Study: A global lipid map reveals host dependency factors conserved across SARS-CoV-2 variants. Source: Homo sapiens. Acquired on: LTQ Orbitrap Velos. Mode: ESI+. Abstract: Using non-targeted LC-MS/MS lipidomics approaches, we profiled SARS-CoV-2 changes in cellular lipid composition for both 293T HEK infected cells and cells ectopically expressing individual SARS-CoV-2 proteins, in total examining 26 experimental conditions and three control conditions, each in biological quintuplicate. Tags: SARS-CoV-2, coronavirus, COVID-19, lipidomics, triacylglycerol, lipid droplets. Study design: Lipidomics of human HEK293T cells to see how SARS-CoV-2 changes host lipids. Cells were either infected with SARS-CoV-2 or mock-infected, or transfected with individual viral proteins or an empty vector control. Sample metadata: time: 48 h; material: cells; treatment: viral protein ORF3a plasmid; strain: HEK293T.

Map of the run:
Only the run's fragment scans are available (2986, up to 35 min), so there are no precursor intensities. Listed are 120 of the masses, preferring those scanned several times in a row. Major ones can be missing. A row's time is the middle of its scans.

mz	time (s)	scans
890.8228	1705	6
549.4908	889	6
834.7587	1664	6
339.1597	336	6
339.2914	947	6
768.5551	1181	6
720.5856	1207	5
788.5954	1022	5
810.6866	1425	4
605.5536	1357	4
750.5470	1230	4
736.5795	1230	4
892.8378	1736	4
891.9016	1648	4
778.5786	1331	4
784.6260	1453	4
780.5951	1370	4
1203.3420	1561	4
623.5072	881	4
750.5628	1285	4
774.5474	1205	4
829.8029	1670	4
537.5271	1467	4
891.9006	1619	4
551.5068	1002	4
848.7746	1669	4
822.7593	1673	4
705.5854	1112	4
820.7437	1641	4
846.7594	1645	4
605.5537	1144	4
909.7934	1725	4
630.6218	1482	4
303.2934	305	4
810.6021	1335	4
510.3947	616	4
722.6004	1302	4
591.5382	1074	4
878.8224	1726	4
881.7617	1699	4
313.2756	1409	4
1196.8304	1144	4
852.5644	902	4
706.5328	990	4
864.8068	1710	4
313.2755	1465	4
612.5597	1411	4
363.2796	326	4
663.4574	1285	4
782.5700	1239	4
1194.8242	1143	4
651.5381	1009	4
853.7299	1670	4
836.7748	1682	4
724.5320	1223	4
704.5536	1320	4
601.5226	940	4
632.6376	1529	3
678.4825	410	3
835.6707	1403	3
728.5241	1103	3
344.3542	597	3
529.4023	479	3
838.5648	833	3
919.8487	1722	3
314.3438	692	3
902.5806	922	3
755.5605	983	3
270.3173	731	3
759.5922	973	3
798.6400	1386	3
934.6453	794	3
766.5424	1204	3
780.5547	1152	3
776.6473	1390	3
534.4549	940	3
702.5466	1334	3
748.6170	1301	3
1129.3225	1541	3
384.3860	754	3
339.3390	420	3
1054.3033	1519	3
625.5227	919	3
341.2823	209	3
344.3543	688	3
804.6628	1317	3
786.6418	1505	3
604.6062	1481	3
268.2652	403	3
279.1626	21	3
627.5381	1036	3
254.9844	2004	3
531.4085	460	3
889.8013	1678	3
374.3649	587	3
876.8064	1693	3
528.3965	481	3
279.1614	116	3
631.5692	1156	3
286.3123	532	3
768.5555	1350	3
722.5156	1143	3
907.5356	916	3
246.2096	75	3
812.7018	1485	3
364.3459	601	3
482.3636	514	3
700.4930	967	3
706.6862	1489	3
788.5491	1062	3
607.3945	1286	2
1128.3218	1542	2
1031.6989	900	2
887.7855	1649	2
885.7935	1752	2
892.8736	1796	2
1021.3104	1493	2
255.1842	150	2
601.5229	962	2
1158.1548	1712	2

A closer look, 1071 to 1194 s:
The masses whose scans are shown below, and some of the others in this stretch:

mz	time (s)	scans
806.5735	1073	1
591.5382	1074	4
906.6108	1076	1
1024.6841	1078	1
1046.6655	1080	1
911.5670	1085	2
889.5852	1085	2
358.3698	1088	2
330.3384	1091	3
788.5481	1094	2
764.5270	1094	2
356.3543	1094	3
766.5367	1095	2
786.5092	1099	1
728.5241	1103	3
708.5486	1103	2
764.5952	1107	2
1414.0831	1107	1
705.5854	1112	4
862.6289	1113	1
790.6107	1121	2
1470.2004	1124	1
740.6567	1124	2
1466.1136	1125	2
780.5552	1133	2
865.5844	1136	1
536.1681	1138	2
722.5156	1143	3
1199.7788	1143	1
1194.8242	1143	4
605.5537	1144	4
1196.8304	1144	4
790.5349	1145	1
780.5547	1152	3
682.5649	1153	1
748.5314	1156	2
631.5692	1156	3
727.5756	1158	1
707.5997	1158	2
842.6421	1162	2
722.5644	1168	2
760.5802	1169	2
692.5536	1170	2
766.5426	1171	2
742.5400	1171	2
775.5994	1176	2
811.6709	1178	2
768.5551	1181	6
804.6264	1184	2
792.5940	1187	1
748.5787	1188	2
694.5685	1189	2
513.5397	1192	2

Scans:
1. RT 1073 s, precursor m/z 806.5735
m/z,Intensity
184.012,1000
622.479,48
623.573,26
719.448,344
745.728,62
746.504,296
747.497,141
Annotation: Best ion formula, uncertain: C46H81NO8P+. A better scan would help confirm this.

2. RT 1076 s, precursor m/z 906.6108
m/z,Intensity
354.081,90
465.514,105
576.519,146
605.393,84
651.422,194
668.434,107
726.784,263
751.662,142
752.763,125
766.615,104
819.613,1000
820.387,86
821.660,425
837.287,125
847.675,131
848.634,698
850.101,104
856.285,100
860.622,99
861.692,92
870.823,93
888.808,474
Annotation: Best ion formula, uncertain: C47H89NO13P+. A better scan would help confirm this. Some main peaks are unassigned, so the spectrum may be mixed.

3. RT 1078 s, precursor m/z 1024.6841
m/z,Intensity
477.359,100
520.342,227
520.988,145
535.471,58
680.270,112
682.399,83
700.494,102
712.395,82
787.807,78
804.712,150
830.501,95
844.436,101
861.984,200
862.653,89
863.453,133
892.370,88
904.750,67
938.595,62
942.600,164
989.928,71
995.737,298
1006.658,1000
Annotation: Best ion formula, uncertain: C52H98NO18+. A better scan would help confirm this.

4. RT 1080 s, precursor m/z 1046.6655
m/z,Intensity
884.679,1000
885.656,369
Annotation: Best ion formula, uncertain: C52H97NNaO18+. This ion alone may not settle the call.

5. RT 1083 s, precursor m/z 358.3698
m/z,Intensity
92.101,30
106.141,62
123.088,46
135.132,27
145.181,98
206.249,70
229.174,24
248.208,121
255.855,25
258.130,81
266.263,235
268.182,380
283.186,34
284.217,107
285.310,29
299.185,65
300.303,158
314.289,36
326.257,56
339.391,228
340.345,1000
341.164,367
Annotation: Best ion formula, uncertain: C22H48NO2+.

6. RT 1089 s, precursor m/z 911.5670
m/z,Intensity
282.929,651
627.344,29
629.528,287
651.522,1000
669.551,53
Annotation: C47H85NaO13P+; most likely C47H85O13P as [M+Na]+. No structure assigned. A better scan would help confirm this. (p = 0.75).
Peak assignments:
- 629.528: C35H75NaO5P+
- 669.551: C43H73O5+

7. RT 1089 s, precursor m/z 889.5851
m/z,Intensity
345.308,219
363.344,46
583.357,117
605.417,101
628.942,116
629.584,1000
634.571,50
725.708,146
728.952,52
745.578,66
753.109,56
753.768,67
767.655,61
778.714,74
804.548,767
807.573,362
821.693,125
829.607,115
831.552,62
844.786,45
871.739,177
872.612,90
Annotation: Appears at about the same time as scan 6, and together they fit one molecule, C47H85O13P, as [M+Na]+ there and [M+H]+ here. That would make the ion C47H86O13P+.

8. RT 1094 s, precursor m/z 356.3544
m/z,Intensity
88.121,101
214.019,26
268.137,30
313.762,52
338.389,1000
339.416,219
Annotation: Composition C22H46NO2+; not identified further. A better scan would help confirm this. Some main peaks are unassigned, so the spectrum may be mixed.

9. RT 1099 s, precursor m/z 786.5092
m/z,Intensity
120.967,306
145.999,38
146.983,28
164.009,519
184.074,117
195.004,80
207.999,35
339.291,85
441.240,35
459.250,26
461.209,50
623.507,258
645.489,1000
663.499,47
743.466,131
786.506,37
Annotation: Best ion formula, uncertain: C43H74NNaO8P+. (p = 0.80).
Peak assignments:
- 164.009: C2H8NNaO4P+
- 195.004: C3H9NaO6P+
- 339.291: C21H39O3+
- 461.209: C23H35NaO6P+
- 645.489: C41H66NaO4+
- 743.466: C41H69NaO8P+ loss of C2H5N
- 786.506: precursor

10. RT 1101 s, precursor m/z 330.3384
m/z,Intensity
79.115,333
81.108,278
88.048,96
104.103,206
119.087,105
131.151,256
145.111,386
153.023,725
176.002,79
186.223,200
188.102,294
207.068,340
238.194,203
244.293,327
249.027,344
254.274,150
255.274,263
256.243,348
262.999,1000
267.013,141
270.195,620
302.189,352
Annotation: Best ion formula, uncertain: C20H44NO2+. Some main peaks are unassigned, so the spectrum may be mixed.

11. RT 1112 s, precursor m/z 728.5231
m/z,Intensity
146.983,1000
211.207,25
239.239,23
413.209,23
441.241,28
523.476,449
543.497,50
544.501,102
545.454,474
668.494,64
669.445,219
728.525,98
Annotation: C38H76NNaO8P+; most likely C38H76NO8P as [M+Na]+. No structure assigned. (p = 0.90).
Peak assignments:
- 146.983: C2H5NaO4P+
- 523.476: C33H63O4+
- 728.525: precursor

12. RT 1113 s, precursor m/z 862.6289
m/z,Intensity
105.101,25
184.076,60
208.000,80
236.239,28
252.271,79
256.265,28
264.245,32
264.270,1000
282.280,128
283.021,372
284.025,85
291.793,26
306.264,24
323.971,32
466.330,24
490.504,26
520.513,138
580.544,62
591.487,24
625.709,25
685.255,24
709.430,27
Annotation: C46H88NO13+; most likely C46H87NO13 as [M+H]+. No structure assigned. (p = 0.98).
Peak assignments:
- 252.271: C17H34N+
- 264.270: C18H34N+
- 282.280: C18H36NO+
- 520.513: C34H66NO2+

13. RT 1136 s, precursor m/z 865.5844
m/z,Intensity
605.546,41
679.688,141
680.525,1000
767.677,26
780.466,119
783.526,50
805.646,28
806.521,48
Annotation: Likely the lipid PI 36:1 (C45H85O13P, [M+H]+). This ion alone may not settle the call. (p = 0.75).
Peak assignments:
- 680.525: C40H72O8+•

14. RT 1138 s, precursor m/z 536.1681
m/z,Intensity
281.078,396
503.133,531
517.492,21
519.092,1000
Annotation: Reads as siloxane background ion. A better scan would help confirm this. (p = 0.93)

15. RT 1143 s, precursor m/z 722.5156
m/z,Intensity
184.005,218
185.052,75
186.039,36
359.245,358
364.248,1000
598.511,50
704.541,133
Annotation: Best ion formula, uncertain: C41H73NO7P+. A better scan would help confirm this.

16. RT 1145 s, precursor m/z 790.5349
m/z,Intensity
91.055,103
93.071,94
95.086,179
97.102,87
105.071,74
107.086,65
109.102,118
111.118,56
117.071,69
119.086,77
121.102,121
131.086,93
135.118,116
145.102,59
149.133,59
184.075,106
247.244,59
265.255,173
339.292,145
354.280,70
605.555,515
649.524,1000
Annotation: Low-mass fragments fit 149.133 C11H17+, 145.102 C11H13+, 135.118 C10H15+, 131.086 C10H11+, 121.102 C9H13+, 119.086 C9H11+, 117.071 C9H9+, 111.118 C8H15+, 109.102 C8H13+, 107.086 C8H11+, 105.071 C8H9+, 97.102 C7H13+, 95.086 C7H11+, 93.071 C7H9+, 91.055 C7H7+.

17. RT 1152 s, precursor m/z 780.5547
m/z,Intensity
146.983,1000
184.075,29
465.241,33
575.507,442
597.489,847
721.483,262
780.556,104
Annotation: C42H80NNaO8P+; most likely C42H80NO8P as [M+Na]+. No structure assigned. (p = 0.83). Class: Glycerophospholipids.
Peak assignments:
- 146.983: C2H5NaO4P+
- 575.507: C37H67O4+
- 721.483: C39H71NaO8P+ loss of C3H9N
- 780.556: precursor

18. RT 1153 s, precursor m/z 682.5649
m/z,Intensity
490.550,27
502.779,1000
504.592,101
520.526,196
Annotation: Reads as inorganic or metal-containing ion. A better scan would help confirm this. (p = 0.78)

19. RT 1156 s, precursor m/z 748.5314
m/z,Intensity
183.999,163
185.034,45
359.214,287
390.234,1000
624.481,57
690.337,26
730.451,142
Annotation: Best ion formula, uncertain: C43H75NO7P+.
Peak assignments:
- 390.234: C23H35O3P+•

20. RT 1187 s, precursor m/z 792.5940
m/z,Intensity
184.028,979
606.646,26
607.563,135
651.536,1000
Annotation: A weak lead: PC 38:4, C46H84NO8P, [M+H-H2O]+. A better scan would help confirm this. (p = 0.69).
Peak assignments:
- 651.536: C36H76O7P+

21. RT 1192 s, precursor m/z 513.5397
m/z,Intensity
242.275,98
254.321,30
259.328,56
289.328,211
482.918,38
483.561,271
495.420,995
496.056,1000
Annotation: Reads as inorganic or metal-containing ion. A better scan would help confirm this. (p = 0.78)

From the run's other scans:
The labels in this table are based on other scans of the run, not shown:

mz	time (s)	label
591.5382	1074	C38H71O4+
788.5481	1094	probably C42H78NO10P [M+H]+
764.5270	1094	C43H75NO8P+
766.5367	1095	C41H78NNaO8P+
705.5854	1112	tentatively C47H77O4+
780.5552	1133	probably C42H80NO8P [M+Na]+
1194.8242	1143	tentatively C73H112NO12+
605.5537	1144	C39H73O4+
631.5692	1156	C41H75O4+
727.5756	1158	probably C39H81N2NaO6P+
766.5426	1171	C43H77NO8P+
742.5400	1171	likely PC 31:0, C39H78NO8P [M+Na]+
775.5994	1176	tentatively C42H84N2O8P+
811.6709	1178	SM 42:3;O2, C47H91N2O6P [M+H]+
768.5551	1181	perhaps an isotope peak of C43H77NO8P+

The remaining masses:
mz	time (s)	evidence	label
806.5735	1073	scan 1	tentatively C46H81NO8P+
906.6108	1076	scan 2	tentatively C47H89NO13P+ (the spectrum may be mixed)
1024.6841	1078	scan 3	tentatively C52H98NO18+
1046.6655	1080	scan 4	tentatively C52H97NNaO18+
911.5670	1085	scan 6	probably C47H85O13P [M+Na]+
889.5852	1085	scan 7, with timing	probably [M+H]+ of the molecule that gives 911.5670 (C47H85O13P)
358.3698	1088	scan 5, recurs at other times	tentatively C22H48NO2+ (perhaps background, or a peak's tail)
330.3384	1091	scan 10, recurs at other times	tentatively C20H44NO2+ (the spectrum may be mixed) (perhaps background, or a peak's tail)
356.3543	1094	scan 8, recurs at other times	probably C22H46NO2+ (the spectrum may be mixed) (perhaps background, or a peak's tail)
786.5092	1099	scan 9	tentatively C43H74NNaO8P+
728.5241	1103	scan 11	probably C38H76NO8P [M+Na]+
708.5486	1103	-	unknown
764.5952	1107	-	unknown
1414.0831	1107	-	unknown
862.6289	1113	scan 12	probably C46H87NO13 [M+H]+
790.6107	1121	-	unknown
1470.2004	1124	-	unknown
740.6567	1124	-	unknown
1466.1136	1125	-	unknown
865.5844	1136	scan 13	likely PI 36:1, C45H85O13P [M+H]+
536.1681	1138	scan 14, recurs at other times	probably a siloxane background ion (perhaps background, or a peak's tail)
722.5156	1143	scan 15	tentatively C41H73NO7P+
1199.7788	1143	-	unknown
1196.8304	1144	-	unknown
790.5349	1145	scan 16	unknown
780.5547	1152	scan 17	probably C42H80NO8P [M+Na]+
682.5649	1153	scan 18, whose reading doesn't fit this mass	unknown
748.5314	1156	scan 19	tentatively C43H75NO7P+
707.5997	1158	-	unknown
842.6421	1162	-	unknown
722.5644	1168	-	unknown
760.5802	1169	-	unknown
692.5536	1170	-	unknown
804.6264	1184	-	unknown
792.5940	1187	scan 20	tentatively PC 38:4, C46H84NO8P [M+H-H2O]+
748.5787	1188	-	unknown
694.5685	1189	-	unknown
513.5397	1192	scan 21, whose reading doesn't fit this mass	unknown

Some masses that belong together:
- At 1085 s, 2 masses probably come from one molecule, C47H85O13P: 911.5670 [M+Na]+ and 889.5852 [M+H]+.